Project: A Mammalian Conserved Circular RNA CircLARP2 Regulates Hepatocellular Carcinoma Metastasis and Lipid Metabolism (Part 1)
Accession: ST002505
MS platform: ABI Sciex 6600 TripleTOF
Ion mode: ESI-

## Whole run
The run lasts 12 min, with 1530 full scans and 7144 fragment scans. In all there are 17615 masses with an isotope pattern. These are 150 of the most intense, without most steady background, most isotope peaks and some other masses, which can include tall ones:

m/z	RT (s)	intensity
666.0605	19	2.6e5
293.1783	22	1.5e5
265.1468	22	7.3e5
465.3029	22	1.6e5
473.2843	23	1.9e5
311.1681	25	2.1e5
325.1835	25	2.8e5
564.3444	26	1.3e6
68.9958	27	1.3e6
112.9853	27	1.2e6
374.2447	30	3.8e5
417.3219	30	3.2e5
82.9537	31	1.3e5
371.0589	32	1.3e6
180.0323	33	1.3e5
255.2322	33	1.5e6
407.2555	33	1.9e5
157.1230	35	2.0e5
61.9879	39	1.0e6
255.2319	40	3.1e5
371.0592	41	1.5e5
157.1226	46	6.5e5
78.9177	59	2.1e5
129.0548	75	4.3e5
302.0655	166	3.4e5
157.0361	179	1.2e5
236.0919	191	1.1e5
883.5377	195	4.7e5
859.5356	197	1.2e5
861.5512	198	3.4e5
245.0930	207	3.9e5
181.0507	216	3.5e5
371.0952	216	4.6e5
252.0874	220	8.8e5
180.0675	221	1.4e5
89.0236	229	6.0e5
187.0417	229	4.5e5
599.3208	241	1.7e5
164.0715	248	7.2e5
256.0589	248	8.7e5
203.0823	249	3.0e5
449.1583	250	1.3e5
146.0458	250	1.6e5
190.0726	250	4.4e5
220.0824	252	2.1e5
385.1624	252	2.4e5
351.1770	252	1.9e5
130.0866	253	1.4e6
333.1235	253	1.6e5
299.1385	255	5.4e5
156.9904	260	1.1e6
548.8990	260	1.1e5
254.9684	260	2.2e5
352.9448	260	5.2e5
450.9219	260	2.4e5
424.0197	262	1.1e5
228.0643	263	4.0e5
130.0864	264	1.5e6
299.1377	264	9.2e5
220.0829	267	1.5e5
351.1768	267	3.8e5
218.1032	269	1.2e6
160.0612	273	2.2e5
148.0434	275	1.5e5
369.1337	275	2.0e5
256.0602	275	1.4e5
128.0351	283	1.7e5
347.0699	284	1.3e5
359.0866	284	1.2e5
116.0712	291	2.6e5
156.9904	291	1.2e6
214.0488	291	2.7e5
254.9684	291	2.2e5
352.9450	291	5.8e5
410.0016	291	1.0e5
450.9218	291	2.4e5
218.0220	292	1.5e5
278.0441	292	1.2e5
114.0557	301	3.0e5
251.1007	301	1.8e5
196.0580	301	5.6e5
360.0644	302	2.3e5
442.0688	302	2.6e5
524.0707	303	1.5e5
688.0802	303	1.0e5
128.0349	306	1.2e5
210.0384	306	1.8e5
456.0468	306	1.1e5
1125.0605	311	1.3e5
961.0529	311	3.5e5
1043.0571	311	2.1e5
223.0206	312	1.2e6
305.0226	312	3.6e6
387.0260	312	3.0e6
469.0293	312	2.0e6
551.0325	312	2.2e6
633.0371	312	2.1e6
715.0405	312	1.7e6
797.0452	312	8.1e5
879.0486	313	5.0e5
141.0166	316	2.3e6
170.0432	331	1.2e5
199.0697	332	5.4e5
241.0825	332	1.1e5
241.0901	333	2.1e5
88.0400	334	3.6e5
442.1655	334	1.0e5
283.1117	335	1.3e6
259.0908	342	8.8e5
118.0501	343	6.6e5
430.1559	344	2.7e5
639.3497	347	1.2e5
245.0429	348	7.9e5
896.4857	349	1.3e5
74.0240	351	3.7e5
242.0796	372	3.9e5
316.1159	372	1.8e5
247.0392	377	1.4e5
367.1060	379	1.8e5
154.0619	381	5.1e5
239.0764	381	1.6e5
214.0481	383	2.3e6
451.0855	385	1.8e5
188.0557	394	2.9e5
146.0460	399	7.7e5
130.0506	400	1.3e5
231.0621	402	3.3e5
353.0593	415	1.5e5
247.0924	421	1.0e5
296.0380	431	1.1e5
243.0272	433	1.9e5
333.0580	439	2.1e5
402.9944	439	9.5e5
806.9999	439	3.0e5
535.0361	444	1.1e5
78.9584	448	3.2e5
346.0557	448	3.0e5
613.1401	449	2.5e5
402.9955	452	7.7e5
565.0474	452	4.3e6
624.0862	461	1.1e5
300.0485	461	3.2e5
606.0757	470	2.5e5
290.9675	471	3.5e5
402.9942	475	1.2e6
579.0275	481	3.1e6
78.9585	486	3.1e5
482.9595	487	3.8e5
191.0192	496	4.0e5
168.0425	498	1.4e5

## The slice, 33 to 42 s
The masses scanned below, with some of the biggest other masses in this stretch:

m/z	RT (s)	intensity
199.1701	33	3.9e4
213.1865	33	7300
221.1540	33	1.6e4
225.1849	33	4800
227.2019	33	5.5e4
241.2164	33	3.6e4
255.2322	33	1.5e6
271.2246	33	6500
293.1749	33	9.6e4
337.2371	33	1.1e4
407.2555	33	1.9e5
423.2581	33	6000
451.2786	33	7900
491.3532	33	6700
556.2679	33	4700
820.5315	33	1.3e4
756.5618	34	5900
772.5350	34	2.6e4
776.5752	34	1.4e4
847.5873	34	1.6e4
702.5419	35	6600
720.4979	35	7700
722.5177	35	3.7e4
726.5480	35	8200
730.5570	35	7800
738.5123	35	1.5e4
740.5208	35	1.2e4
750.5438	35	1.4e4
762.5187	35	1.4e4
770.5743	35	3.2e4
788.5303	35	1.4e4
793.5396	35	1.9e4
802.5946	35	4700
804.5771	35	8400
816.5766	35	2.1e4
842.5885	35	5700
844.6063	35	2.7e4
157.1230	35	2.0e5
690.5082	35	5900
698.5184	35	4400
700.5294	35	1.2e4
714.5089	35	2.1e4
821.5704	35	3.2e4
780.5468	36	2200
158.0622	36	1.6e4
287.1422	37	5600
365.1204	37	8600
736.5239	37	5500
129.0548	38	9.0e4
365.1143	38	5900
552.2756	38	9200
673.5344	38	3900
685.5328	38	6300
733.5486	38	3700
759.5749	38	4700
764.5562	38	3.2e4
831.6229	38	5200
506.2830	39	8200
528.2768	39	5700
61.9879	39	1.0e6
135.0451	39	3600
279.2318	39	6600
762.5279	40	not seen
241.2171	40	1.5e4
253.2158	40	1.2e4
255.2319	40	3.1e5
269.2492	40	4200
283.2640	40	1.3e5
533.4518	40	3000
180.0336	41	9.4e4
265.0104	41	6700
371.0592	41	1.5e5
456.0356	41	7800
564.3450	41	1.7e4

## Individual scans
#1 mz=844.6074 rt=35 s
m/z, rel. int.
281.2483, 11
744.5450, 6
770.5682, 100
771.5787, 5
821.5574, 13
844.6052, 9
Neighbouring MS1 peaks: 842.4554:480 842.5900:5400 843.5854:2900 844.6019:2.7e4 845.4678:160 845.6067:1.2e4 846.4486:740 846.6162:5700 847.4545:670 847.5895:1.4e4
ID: Likely the lipid PC 36:2 (C44H84NO8P, [M+CH3COO]-).
Fragment ions: 281.2483 C18H33O2-; 770.5682 C43H81NO8P- loss of C3H6O2; 844.6052 precursor

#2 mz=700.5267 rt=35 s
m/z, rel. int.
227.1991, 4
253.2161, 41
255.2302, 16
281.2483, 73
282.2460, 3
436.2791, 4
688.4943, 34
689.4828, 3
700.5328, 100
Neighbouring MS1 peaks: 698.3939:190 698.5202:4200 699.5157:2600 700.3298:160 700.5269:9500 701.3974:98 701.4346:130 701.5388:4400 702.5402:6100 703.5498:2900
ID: A weak lead: PE O-34:2, C39H76NO7P, [M-H]-. A better scan would help confirm this.
Fragment ions: 253.2161 C16H29O2-; 281.2483 C18H33O2-; 700.5328 precursor

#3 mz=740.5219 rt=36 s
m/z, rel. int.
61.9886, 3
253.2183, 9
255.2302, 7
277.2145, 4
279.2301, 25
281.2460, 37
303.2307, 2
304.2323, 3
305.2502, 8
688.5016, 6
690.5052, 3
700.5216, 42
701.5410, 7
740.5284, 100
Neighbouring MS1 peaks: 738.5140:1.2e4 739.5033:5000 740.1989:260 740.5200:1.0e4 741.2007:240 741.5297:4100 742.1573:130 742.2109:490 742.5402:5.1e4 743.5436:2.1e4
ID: Level 3: PE 18:1_18:2 | C41H76NO8P | [M-H]-. Chain lengths come from the fragments; sn-positions and double-bond positions are open.
Fragment ions: 253.2183 C16H29O2-; 303.2307 C20H31O2-; 305.2502 C20H33O2-; 690.5052 C37H73NO8P- loss of C4H2; 740.5284 precursor

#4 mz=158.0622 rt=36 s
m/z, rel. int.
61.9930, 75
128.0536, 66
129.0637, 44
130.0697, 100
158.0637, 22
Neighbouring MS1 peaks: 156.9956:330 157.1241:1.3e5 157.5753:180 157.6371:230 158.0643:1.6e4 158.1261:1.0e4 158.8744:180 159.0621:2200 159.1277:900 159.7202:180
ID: Tentative composition C10H8NO-.

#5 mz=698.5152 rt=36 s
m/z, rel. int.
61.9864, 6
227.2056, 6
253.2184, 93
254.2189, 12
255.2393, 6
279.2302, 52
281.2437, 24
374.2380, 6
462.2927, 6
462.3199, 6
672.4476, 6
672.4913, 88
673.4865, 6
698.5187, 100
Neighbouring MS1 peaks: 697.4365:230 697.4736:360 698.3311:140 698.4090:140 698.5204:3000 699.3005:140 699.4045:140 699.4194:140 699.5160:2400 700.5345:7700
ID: Tentative composition C39H73NO7P-. A better scan would help confirm this.

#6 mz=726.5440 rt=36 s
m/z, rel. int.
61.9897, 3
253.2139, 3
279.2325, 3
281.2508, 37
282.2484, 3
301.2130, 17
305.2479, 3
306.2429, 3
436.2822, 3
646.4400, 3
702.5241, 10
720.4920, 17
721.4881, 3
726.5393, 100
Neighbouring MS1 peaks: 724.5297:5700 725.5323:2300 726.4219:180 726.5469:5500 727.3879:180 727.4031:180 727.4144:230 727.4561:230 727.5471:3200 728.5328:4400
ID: Composition C41H77NO7P-; not identified further. A better scan would help confirm this.

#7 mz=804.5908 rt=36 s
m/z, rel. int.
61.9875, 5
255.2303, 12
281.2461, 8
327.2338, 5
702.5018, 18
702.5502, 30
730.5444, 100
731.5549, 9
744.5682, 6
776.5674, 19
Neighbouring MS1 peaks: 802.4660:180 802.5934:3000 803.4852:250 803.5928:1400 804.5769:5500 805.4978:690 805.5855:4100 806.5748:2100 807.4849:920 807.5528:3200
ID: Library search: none. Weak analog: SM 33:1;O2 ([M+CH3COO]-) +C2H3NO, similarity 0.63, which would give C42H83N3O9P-. No formula scored well.

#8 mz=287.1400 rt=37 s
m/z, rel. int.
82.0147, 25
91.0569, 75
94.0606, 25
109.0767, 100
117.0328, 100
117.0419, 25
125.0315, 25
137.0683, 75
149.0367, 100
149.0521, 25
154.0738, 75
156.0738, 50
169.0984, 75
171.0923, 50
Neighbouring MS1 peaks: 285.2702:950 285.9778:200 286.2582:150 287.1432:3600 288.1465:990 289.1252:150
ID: Tentative composition C16H19N2O3-. Much of the strong signal is not assigned to this ion.

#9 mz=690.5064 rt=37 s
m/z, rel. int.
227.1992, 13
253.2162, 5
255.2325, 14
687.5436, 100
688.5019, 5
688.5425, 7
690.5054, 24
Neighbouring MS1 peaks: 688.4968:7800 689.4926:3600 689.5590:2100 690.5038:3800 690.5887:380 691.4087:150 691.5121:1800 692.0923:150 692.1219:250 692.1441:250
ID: Tentative composition C37H73NO8P-. Much of the strong signal is not assigned to this ion.

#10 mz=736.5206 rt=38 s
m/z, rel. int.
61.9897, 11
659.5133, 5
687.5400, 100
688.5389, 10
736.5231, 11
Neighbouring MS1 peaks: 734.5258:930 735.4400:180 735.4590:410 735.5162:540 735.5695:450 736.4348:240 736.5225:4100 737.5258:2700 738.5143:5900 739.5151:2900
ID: Tentative composition C38H75NO10P-. Another ion of the same compound would help confirm this. Much of the strong signal is not assigned to this ion.

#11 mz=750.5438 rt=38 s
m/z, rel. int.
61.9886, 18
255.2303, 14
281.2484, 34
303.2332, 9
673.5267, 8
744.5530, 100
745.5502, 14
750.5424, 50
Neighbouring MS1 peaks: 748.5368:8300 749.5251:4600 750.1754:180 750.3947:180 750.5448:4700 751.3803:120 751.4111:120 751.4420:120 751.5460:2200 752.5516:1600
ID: Tentative composition C43H77NO7P-. Much of the strong signal is not assigned to this ion.

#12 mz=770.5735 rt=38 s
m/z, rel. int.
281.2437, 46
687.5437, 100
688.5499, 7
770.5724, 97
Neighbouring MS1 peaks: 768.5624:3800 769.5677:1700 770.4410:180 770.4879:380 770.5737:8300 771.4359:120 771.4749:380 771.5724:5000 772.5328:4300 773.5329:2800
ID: Comes out with scan 1, whose fragments include this mass, so it may be a piece formed before the scan. Without that clue: Tentative composition C43H81NO8P-. Another ion of the same compound would help confirm this.

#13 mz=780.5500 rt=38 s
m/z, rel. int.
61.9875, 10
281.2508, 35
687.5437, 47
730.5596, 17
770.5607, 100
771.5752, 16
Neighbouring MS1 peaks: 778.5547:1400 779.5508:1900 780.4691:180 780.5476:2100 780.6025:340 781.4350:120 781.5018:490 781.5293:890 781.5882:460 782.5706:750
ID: Tentative composition C42H80NNaO8P-. Another ion of the same compound would help confirm this.

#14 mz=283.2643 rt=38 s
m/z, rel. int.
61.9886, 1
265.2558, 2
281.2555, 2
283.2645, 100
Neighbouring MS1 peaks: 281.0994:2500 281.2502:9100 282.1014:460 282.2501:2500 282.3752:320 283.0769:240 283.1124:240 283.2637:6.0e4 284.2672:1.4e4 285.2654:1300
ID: Composition C18H35O2-; not identified further.

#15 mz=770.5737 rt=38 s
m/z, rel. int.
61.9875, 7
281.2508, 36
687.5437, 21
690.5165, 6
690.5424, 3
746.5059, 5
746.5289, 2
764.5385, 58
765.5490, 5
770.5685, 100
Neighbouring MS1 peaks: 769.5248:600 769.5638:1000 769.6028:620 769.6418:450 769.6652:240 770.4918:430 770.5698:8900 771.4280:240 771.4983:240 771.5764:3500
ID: Elutes with scan 1, which has this ion among its fragments, so it may be a piece formed before the scan. Going by this scan only: Tentative composition C43H81NO8P-.

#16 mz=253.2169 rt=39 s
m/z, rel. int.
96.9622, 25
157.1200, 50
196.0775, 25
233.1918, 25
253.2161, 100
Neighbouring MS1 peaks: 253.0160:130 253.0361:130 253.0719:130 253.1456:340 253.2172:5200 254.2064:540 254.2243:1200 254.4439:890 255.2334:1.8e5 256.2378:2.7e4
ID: Composition C16H29O2-; not identified further. Possibly formed in the source.

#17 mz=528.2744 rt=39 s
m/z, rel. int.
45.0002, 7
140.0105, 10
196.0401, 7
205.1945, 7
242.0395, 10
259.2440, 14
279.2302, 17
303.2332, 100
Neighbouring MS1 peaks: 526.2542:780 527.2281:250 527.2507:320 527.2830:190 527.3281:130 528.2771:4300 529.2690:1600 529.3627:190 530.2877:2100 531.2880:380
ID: Likely formula C26H44NO8P ([M-H]-, ion C26H43NO8P-). Likely class: Glycerophospholipids.
Ranked candidates for C26H44NO8P [M-H]-: 0.12 CCCCCC=CCC=CCC=CCC=CCCCC(=O)OC(COC=O)COP(=O)(O)OCCN (in silico); 0.06 CCCCCC=CCC=CCC=CCC=CCCCC(=O)OCC(COP(=O)(O)OCCN)OC=O (in silico); 0.82 something else
Fragment ions: 140.0105 C2H7NO4P-; 205.1945 C15H25-; 259.2440 C19H31-; 303.2332 C20H31O2-

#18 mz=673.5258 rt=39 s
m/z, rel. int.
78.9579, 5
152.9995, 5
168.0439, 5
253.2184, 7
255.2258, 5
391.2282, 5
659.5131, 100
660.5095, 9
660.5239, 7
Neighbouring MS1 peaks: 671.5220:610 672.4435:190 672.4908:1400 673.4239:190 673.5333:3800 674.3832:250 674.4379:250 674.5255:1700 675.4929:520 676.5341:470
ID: Likely the lipid SM 32:1;O2 (C37H75N2O6P, [M-H]-).
Fragment ions: 78.9579 O3P-; 168.0439 C4H11NO4P-; 253.2184 C16H29O2-; 391.2282 C19H36O6P-; 659.5131 C36H72N2O6P- loss of CH2

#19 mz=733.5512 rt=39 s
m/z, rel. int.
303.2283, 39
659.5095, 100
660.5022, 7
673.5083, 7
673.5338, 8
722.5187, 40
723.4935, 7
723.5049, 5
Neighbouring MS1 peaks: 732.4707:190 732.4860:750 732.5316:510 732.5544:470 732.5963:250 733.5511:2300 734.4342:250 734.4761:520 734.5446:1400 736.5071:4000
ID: Composition C39H78N2O8P-; not identified further.
Fragment ions: 303.2283 C15H31N2O4-; 659.5095 C36H72N2O6P- loss of C3H6O2

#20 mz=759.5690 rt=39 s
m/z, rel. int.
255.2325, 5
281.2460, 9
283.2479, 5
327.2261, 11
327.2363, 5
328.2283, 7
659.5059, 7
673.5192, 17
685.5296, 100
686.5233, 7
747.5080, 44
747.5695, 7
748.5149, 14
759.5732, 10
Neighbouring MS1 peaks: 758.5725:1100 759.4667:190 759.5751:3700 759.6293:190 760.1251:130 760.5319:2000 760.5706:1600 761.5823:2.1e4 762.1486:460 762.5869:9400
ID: Tentative composition C41H80N2O8P-.
Fragment ions: 255.2325 C16H31O2-; 328.2283 C21H30NO2-; 685.5296 C38H74N2O6P- loss of C3H6O2; 759.5732 precursor

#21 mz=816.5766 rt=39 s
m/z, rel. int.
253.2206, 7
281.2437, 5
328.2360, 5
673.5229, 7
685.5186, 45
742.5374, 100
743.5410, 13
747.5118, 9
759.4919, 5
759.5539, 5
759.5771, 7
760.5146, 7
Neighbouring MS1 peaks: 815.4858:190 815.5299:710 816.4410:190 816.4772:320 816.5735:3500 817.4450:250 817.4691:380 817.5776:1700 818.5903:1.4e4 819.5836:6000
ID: Composition C44H83NO10P-; not identified further. Likely class: Glycerophospholipids.
Fragment ions: 685.5186 C39H74O7P-; 742.5374 C41H77NO8P- loss of C3H6O2; 747.5118 C40H76O10P- loss of C4H7N; 759.5539 C42H80O9P- loss of C2H3NO; 760.5146 C40H75NO10P- loss of C4H8

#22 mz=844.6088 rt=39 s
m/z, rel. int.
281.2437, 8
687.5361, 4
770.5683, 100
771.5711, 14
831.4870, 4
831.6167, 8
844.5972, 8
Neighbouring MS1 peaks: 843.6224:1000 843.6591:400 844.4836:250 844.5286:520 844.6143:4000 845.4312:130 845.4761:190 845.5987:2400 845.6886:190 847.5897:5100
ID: Tentative composition C46H87NO10P-. A better scan would help confirm this.
Fragment ions: 770.5683 C43H81NO8P- loss of C3H6O2; 844.5972 precursor

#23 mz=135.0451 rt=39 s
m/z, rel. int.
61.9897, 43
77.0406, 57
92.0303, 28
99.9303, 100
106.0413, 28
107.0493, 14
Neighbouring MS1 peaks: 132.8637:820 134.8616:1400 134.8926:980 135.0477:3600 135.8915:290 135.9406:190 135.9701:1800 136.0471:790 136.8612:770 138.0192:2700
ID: Composition C8H7O2-; not identified further. Much of the strong signal is not assigned to this ion.

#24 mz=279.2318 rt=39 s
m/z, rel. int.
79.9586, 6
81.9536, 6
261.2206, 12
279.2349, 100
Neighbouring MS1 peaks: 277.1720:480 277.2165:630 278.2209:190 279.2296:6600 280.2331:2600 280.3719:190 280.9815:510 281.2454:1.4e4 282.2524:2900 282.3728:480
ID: Composition C18H31O2-; not identified further. Likely class: Fatty Acyls. Possibly formed in the source.
Fragment ions: 261.2206 C18H29O- loss of H2O; 279.2349 precursor

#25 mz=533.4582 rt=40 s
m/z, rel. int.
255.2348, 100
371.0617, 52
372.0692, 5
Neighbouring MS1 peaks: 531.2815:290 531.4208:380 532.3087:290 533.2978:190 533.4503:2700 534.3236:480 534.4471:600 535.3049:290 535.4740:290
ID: Likely formula C34H62O4 ([M-H]-, ion C34H61O4-). A better scan would help confirm this.
Ranked candidates for C34H62O4 [M-H]-: 0.09 FAHFA 16:0/18:2, CCCCCC=CCC=CC(CCCCCCC(=O)O)OC(=O)CCCCCCCCCCCCCCC; 0.04 8-[(Z)-octadec-9-enoyl]oxyhexadec-9-enoic acid, CCCCCCC=CC(CCCCCCC(=O)O)OC(=O)CCCCCCCC=CCCCCCCCC; 0.04 16-[(9Z,12Z)-octadeca-9,12-dienoyl]oxyhexadecanoic acid, CCCCCC=CCC=CCCCCCCCC(=O)OCCCCCCCCCCCCCCCC(=O)O; 0.03 CCCCCCC=CCCCCCCCC(=O)OC(CC=CCCCCCCCC(=O)O)CCCCCC; 0.80 something else
Fragment ions: 255.2348 C16H31O2-

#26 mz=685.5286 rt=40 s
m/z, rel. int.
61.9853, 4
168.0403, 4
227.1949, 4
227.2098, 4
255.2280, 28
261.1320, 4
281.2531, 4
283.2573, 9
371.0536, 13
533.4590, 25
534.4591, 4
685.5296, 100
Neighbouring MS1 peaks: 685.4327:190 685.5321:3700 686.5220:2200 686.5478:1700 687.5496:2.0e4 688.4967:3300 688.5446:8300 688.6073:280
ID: Appears at about the same time as scan 20, whose fragments include this mass, so it may be a piece formed before the scan. Without that clue: Tentative composition C38H74N2O6P-.

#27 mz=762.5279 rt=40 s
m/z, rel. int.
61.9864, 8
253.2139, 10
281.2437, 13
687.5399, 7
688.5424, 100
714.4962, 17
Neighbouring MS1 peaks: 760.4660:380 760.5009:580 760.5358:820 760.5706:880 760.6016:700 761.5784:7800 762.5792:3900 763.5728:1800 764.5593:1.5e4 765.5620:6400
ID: Likely the lipid PE 34:1 (C39H76NO8P, [M+HCOO]-).

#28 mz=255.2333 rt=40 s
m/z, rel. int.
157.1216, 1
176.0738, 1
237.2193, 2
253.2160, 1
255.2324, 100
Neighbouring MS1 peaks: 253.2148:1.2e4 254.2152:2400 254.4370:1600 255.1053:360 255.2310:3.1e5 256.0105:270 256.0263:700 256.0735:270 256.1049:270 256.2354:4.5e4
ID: Composition C16H31O2-; not identified further. Possibly formed in the source.

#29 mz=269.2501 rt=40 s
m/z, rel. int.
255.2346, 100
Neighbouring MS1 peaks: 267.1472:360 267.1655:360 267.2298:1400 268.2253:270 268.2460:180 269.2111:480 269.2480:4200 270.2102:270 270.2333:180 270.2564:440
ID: Likely formula C17H34O2 ([M-H]-, ion C17H33O2-).
Ranked candidates for C17H34O2 [M-H]-: 0.35 Methyl hexadecanoate, CCCCCCCCCCCCCCCC(=O)OC; 0.65 something else
Fragment ions: 255.2346 C16H31O2- loss of CH2

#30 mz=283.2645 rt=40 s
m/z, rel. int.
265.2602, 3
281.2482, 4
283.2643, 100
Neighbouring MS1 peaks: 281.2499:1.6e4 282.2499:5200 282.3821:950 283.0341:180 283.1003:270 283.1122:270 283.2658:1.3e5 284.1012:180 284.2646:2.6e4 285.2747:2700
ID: Tentative composition C18H35O2-. A better scan would help confirm this.

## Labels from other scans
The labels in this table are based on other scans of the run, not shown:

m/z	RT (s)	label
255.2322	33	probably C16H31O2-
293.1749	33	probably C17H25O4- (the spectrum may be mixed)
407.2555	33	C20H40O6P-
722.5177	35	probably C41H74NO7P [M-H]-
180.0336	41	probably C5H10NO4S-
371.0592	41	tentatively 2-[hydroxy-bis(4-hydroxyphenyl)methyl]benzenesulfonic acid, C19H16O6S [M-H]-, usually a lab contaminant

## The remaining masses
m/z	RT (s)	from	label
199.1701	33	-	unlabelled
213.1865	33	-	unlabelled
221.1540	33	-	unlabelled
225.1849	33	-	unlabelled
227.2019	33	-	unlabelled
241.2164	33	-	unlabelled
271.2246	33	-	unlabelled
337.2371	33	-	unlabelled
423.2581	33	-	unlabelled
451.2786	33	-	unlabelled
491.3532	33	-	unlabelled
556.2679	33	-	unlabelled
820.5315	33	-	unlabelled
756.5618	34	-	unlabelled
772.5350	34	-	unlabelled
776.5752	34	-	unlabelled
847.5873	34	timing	probably [M+NO3]- of the molecule that gives 844.6063 (likely PC 36:2)
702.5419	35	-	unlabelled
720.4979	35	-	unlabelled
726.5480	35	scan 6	probably C41H77NO7P-
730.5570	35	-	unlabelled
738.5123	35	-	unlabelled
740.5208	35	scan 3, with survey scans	probably an isotope peak of 738.5123, and not the ion that its scan alone suggests
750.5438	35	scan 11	tentatively C43H77NO7P- (the spectrum may be mixed)
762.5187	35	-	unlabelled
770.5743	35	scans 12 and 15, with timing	C43H81NO8P-, probably an in-source fragment of the molecule that gives 844.6063 (likely PC 36:2)
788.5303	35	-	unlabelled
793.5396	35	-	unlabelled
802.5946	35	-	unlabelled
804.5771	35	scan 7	unlabelled
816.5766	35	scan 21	C44H83NO10P-
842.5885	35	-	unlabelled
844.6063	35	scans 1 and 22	likely PC 36:2, C44H84NO8P [M+CH3COO]-
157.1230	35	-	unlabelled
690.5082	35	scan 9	tentatively C37H73NO8P- (the spectrum may be mixed)
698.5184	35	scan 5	tentatively C39H73NO7P-
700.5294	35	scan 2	tentatively PE O-34:2, C39H76NO7P [M-H]-
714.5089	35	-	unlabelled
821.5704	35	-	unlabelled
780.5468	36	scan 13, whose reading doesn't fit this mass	unlabelled
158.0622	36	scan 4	tentatively C10H8NO-
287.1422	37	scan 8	tentatively C16H19N2O3- (the spectrum may be mixed)
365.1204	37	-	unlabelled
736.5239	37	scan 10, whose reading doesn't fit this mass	unlabelled
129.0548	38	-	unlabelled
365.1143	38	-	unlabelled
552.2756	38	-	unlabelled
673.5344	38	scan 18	likely SM 32:1;O2, C37H75N2O6P [M-H]-
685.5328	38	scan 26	tentatively C38H74N2O6P-
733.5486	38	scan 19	C39H78N2O8P-
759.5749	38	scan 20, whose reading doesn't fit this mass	unlabelled
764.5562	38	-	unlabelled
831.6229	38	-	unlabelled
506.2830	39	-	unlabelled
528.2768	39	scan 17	probably C26H44NO8P [M-H]-
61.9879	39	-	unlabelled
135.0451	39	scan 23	probably C8H7O2- (the spectrum may be mixed)
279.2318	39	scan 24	C18H31O2-
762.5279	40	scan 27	likely PE 34:1, C39H76NO8P [M+HCOO]- (not in the survey scan, so doubtful)
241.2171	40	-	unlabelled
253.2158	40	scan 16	probably C16H29O2-
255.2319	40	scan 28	probably C16H31O2-
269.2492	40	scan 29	probably C17H34O2 [M-H]-
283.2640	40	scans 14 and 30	probably C18H35O2-
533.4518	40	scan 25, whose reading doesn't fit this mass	unlabelled
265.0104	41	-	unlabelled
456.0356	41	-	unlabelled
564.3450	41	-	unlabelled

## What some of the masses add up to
- At 35 s, 3 masses probably come from one molecule, likely PC 36:2 (C44H84NO8P): 844.6063 [M+CH3COO]-, 847.5873 [M+NO3]- and 770.5743 fragment.